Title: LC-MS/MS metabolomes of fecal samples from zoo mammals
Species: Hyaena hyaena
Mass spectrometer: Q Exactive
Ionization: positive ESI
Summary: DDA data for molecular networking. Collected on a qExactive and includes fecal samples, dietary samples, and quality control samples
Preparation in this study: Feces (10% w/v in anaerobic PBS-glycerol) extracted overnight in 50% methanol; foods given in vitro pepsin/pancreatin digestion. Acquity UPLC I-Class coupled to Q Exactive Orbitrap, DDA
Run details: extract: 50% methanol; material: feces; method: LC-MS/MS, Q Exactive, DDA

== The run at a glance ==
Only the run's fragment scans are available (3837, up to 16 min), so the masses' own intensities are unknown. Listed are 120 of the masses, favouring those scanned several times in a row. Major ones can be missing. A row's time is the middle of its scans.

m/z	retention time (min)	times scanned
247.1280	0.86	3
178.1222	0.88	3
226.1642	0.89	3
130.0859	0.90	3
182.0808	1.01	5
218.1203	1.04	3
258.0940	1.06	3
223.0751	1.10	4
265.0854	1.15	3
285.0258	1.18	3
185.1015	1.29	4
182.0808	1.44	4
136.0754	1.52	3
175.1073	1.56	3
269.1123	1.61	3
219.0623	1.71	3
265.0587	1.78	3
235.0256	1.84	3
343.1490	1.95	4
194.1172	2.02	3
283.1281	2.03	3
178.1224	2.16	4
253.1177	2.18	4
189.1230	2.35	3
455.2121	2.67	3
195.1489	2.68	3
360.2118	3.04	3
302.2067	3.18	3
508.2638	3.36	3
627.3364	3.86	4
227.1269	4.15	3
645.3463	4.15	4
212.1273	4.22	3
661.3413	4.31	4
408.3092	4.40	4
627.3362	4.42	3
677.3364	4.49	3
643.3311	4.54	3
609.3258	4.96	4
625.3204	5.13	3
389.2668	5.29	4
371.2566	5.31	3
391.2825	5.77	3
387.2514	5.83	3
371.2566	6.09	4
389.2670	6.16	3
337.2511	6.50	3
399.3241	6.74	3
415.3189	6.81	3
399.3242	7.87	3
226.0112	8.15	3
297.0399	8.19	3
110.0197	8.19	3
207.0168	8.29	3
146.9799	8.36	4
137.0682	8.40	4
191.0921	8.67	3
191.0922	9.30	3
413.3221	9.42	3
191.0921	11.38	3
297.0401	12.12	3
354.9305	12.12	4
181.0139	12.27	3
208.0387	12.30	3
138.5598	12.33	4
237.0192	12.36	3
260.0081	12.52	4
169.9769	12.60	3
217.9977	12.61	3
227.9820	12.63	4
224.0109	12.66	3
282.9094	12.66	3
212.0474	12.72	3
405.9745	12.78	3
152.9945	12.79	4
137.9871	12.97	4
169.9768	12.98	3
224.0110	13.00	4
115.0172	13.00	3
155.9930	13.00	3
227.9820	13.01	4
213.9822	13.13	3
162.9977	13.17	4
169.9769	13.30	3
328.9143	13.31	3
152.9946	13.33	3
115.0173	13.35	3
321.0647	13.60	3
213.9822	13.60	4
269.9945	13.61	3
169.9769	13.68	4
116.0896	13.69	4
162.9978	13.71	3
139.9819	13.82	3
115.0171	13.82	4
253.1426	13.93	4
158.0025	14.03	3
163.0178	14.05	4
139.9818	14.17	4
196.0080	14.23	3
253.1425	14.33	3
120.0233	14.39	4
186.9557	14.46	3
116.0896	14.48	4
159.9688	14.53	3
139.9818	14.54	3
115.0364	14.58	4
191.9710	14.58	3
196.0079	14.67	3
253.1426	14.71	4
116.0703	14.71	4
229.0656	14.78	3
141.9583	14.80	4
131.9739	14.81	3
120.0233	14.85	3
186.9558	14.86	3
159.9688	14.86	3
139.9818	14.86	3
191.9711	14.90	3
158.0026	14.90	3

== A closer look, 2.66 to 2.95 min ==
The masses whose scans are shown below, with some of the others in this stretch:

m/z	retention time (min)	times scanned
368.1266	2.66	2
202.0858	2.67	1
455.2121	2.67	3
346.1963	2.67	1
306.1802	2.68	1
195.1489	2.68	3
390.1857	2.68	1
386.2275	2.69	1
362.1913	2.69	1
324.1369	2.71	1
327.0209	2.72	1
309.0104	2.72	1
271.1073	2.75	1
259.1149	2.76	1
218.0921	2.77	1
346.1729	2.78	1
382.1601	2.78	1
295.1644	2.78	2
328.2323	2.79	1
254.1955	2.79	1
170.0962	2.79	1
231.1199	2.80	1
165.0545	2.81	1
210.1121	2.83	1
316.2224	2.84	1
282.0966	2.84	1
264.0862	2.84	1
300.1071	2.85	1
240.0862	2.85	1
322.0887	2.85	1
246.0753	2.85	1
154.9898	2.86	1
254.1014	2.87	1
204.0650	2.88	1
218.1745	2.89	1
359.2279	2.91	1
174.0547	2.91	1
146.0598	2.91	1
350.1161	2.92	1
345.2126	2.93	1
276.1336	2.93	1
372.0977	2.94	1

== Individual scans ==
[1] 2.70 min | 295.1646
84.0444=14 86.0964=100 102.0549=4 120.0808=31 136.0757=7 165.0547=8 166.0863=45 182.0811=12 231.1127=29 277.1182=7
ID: Tentatively H-Leu-Tyr-OH, CC(C)CC(N)C(=O)NC(Cc1ccc(O)cc1)C(=O)O or a related isomer (C15H22N2O4, [M+H]+). (p = 0.56). Class: Carboxylic acids and derivatives.
Assigned peaks: 84.0444 C4H6NO+; 86.0964 C5H12N+; 102.0549 C4H8NO2+; 120.0808 C8H10N+; 136.0757 C8H10NO+; 165.0547 C9H9O3+; 166.0863 C9H12NO2+; 182.0811 C9H12NO3+; 231.1127 C13H15N2O2+

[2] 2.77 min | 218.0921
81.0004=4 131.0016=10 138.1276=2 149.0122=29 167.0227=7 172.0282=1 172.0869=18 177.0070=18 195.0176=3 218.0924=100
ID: Mass differences fit CH2O2 to 172.0869. By mass alone: 172.0869 C10H10N3+, 138.1276 C9H16N+. No confident formula. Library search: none.

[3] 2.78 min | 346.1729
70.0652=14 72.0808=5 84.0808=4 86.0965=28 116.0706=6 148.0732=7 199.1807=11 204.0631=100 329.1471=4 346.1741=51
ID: By mass alone: 116.0706 C5H10NO2+, 86.0965 C5H12N+, 72.0808 C4H10N+, 70.0652 C4H8N+. Commonly read as 86.0965 (leucine or isoleucine immonium), though other structures fit. No confident formula. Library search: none.

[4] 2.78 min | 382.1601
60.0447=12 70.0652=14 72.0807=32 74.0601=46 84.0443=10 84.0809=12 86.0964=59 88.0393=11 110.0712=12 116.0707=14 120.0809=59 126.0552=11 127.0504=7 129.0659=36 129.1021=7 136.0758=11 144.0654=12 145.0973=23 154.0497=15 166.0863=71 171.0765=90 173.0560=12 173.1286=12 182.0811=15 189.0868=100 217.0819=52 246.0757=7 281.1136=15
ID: Ion C17H24N3O7+, likely [M+H]+ of C17H23N3O7; structure open. (p = 0.94).
Assigned peaks: 60.0447 C2H6NO+; 70.0652 C4H8N+; 72.0807 C4H10N+; 74.0601 C3H8NO+; 84.0443 C4H6NO+; 84.0809 C5H10N+; 86.0964 C5H12N+; 88.0393 C3H6NO2+; 110.0712 C5H8N3+; 116.0707 C5H10NO2+; 120.0809 C8H10N+; 126.0552 C6H8NO2+; 127.0504 C5H7N2O2+; 129.0659 C5H9N2O2+; 129.1021 C6H13N2O+; 136.0758 C8H10NO+; 144.0654 C6H10NO3+; 145.0973 C6H13N2O2+; 154.0497 C7H8NO3+; 166.0863 C9H12NO2+; 171.0765 C7H11N2O3+; 173.0560 C6H9N2O4+; 173.1286 C8H17N2O2+; 182.0811 C9H12NO3+; 189.0868 C7H13N2O4+; 217.0819 C8H13N2O5+; 246.0757 C13H12NO4+; 281.1136 C13H17N2O5+
Possible structures for C17H23N3O7 [M+H]+ (probability): Asp-Thr-Phe, CC(O)C(NC(=O)C(N)CC(=O)O)C(=O)NC(Cc1ccccc1)C(=O)O 0.09; Ser-Glu-Phe, NC(CO)C(=O)NC(CCC(=O)O)C(=O)NC(Cc1ccccc1)C(=O)O 0.07; Glu-Ser-Phe, NC(CCC(=O)O)C(=O)NC(CO)C(=O)NC(Cc1ccccc1)C(=O)O 0.04; none of these 0.80

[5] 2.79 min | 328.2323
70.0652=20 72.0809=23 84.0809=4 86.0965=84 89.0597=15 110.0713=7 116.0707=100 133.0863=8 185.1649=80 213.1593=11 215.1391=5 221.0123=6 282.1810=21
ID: Composition C14H34NO7+; not identified further. (p = 0.92). Class: Organooxygen compounds. A better scan would help confirm this.
Assigned peaks: 89.0597 C4H9O2+; 133.0863 C6H13O3+

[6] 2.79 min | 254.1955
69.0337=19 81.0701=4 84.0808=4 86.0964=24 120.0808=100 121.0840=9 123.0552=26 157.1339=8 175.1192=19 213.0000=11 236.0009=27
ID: By mass alone: 157.1339 C8H17N2O+, 123.0552 C6H7N2O+, 86.0964 C5H12N+. Commonly read as 86.0964 (leucine or isoleucine immonium), though other structures fit. No confident formula. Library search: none.

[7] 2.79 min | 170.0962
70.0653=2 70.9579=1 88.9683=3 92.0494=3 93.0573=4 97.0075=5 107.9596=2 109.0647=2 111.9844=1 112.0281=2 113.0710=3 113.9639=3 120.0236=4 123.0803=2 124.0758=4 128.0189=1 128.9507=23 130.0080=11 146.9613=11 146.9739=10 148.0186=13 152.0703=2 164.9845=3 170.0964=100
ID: Ion formula probably C12H12N+.

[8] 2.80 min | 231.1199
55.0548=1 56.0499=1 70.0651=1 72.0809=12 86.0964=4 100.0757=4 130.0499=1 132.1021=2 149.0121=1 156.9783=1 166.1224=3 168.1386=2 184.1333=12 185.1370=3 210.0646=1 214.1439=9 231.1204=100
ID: By mass alone: 166.1224 C10H16NO+, 100.0757 C5H10NO+, 86.0964 C5H12N+, 72.0809 C4H10N+, 70.0651 C4H8N+. Commonly read as 86.0964 (leucine or isoleucine immonium), though other structures fit. No confident formula. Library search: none.

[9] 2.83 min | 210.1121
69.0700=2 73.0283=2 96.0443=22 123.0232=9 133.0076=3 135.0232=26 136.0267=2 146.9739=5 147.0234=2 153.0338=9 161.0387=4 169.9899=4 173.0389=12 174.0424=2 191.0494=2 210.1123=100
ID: By mass alone: 96.0443 C5H6NO+, 73.0283 C3H5O2+, 69.0700 C5H9+. No confident formula. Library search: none.

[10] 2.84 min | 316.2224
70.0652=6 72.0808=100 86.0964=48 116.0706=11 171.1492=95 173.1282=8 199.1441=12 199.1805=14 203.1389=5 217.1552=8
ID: Likely CC(C)C(N)C(=O)NC(C(=O)NC(C(=O)O)C(C)C)C(C)C or a close isomer (C15H29N3O4, [M+H]+). (p = 0.70). Class: Polypeptides.
Assigned peaks: 70.0652 C4H8N+; 72.0808 C4H10N+; 86.0964 C5H12N+; 116.0706 C5H10NO2+; 171.1492 C9H19N2O+; 173.1282 C8H17N2O2+; 199.1441 C10H19N2O2+; 199.1805 C11H23N2O+; 203.1389 C9H19N2O3+; 217.1552 C10H21N2O3+ (loss of C5H9NO)

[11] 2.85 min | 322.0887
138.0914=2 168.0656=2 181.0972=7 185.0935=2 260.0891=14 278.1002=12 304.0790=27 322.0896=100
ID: Ion C13H17NNaO7+, likely [M+Na]+ of C13H17NO7; structure open. (p = 0.76).
Assigned peaks: 138.0914 C8H12NO+; 168.0656 C8H10NO3+; 185.0935 C11H14NaO+; 260.0891 C12H15NNaO4+ (loss of CH2O3); 278.1002 C12H17NNaO5+ (loss of CO2); 304.0790 C13H15NNaO6+ (loss of H2O); 322.0896 precursor

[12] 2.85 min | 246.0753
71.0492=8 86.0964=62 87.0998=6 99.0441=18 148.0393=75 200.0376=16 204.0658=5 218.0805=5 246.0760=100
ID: Ion formula probably C13H12NO4+. (p = 0.74).
Assigned peaks: 71.0492 C4H7O+; 99.0441 C5H7O2+; 148.0393 C8H6NO2+ (loss of C5H6O2); 204.0658 C11H10NO3+ (loss of C2H2O); 218.0805 C12H12NO3+ (loss of CO); 246.0760 precursor

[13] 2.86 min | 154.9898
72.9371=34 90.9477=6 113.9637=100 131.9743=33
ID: Likely inorganic or metal-containing ion. (p = 0.80)

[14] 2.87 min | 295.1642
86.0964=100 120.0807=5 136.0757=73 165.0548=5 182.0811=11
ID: Level 2: Ile-Tyr | C15H22N2O4 | [M+H]+ | CCC(C)C(N)C(=O)NC(Cc1ccc(O)cc1)C(=O)O Isomers are not excluded. (Organic acids and derivatives > Carboxylic acids and derivatives).
Assigned peaks: 86.0964 C5H12N+; 120.0807 C8H10N+; 136.0757 C8H10NO+; 165.0548 C9H9O3+; 182.0811 C9H12NO3+

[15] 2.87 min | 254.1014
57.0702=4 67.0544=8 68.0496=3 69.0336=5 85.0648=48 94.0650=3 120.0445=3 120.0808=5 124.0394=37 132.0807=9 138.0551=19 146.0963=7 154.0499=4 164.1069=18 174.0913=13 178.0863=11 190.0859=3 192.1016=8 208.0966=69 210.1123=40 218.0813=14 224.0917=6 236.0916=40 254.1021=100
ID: Ion C12H16NO5+, likely [M+H]+ of C12H15NO5; structure open. (p = 0.82).
Assigned peaks: 57.0702 C4H9+; 67.0544 C5H7+; 68.0496 C4H6N+; 69.0336 C4H5O+; 85.0648 C5H9O+; 94.0650 C6H8N+; 120.0445 C7H6NO+; 120.0808 C8H10N+; 124.0394 C6H6NO2+; 132.0807 C9H10N+; 138.0551 C7H8NO2+; 146.0963 C10H12N+; 154.0499 C7H8NO3+; 164.1069 C10H14NO+ (loss of C2H2O4); 174.0913 C11H12NO+ (loss of CH4O4); 178.0863 C10H12NO2+ (loss of C2H4O3); 190.0859 C11H12NO2+ (loss of CH2O2 + H2O); 192.1016 C11H14NO2+ (loss of CH2O3); 208.0966 C11H14NO3+ (loss of CH2O2); 210.1123 C11H16NO3+ (loss of CO2); 218.0813 C12H12NO3+ (loss of 2 H2O); 224.0917 C11H14NO4+ (loss of CH2O); 236.0916 C12H14NO4+ (loss of H2O); 254.1021 precursor

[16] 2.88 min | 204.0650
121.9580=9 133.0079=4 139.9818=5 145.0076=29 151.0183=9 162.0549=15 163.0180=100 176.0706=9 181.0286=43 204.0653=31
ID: Likely calcium adduct ion: CaC6H13N4Na+. (p = 0.52)

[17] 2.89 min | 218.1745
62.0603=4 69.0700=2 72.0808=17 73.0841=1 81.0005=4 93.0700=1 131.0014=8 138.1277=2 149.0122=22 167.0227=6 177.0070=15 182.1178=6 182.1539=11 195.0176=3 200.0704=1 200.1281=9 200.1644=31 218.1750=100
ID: Ion C11H24NO3+, likely [M+H]+ of C11H23NO3; structure open.

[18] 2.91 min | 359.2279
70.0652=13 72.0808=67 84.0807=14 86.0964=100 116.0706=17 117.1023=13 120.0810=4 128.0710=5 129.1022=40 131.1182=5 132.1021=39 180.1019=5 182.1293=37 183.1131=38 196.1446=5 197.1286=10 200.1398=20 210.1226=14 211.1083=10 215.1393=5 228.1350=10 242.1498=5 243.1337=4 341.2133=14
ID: Ion C16H31N4O5+, likely [M+H]+ of C16H30N4O5; structure open. (p = 0.96).
Assigned peaks: 70.0652 C4H8N+; 72.0808 C4H10N+; 84.0807 C5H10N+; 86.0964 C5H12N+; 116.0706 C5H10NO2+; 117.1023 C5H13N2O+; 120.0810 C8H10N+; 128.0710 C6H10NO2+; 129.1022 C6H13N2O+; 131.1182 C6H15N2O+; 132.1021 C6H14NO2+; 180.1019 C10H14NO2+; 182.1293 C9H16N3O+; 183.1131 C9H15N2O2+; 196.1446 C10H18N3O+; 197.1286 C10H17N2O2+; 200.1398 C9H18N3O2+; 211.1083 C10H15N2O3+; 215.1393 C10H19N2O3+; 228.1350 C10H18N3O3+; 242.1498 C11H20N3O3+; 243.1337 C11H19N2O4+

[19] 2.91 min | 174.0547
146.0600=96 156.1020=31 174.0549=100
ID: Ion C10H8NO2+, likely [M+H]+ of C10H7NO2; structure open. (p = 0.97).
Assigned peaks: 146.0600 C9H8NO+ (loss of CO); 174.0549 precursor
Possible structures for C10H7NO2 [M+H]+ (probability): 2-quinolinecarboxylic acid, O=C(O)c1ccc2ccccc2n1 0.48; none of these 0.52

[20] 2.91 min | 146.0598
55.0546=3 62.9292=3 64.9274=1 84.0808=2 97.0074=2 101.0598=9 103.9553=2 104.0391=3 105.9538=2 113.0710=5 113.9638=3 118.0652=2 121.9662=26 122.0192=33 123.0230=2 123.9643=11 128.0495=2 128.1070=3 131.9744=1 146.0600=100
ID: Composition C9H8NO+; not identified further. May be an in-source fragment.

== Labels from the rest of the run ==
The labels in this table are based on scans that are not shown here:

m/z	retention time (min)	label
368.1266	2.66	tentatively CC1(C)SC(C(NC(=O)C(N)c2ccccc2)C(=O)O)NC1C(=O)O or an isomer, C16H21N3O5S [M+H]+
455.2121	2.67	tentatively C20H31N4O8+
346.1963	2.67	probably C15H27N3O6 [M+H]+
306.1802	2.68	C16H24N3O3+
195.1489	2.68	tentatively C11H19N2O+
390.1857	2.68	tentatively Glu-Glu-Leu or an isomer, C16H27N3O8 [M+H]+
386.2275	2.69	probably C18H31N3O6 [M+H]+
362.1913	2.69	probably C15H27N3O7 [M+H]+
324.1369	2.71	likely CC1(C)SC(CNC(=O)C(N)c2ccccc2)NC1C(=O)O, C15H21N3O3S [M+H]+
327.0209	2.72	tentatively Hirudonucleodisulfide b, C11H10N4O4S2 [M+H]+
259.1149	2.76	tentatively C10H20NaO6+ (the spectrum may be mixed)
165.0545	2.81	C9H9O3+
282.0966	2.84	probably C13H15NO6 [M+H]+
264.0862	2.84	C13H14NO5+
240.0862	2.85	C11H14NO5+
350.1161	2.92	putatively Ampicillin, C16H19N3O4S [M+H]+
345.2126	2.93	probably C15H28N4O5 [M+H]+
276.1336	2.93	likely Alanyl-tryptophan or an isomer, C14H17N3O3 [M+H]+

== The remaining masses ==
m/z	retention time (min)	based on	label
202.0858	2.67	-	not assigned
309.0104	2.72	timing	probably [M+H-H2O]+ of the molecule that gives 327.0209 (tentatively Hirudonucleodisulfide b)
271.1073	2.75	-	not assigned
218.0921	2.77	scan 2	not assigned
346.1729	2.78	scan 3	not assigned
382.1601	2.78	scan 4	probably C17H23N3O7 [M+H]+
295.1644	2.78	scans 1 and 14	putatively Ile-Tyr or an isomer, C15H22N2O4 [M+H]+
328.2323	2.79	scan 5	probably C14H34NO7+
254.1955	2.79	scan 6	not assigned
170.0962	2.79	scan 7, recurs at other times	tentatively C12H12N+ (perhaps background, or a peak's tail)
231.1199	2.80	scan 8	not assigned
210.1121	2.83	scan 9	not assigned
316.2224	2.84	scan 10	likely CC(C)C(N)C(=O)NC(C(=O)NC(C(=O)O)C(C)C)C(C)C or an isomer, C15H29N3O4 [M+H]+
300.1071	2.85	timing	probably [M+H]+ of the molecule that gives 322.0887 (C13H17NO7)
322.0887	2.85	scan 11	probably C13H17NO7 [M+Na]+
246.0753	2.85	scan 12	tentatively C13H12NO4+
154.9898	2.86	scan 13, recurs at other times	probably an inorganic or metal-containing ion (perhaps background, or a peak's tail)
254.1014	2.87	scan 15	probably C12H15NO5 [M+H]+
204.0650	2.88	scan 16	probably a calcium adduct ion
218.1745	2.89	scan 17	probably C11H23NO3 [M+H]+
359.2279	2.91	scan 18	probably C16H30N4O5 [M+H]+
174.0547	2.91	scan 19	probably C10H7NO2 [M+H]+
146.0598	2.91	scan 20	probably C9H8NO+
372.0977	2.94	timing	probably [M+Na]+ of the molecule that gives 350.1161 (putatively Ampicillin)

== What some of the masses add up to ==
- At 2.72 min, 2 masses probably come from one molecule, tentatively Hirudonucleodisulfide b (C11H10N4O4S2): 327.0209 [M+H]+ and 309.0104 [M+H-H2O]+.
- At 2.85 min, 2 masses probably come from one molecule, C13H17NO7: 322.0887 [M+Na]+ and 300.1071 [M+H]+.
- At 2.92 min, 2 masses probably come from one molecule, putatively Ampicillin (C16H19N3O4S): 350.1161 [M+H]+ and 372.0977 [M+Na]+.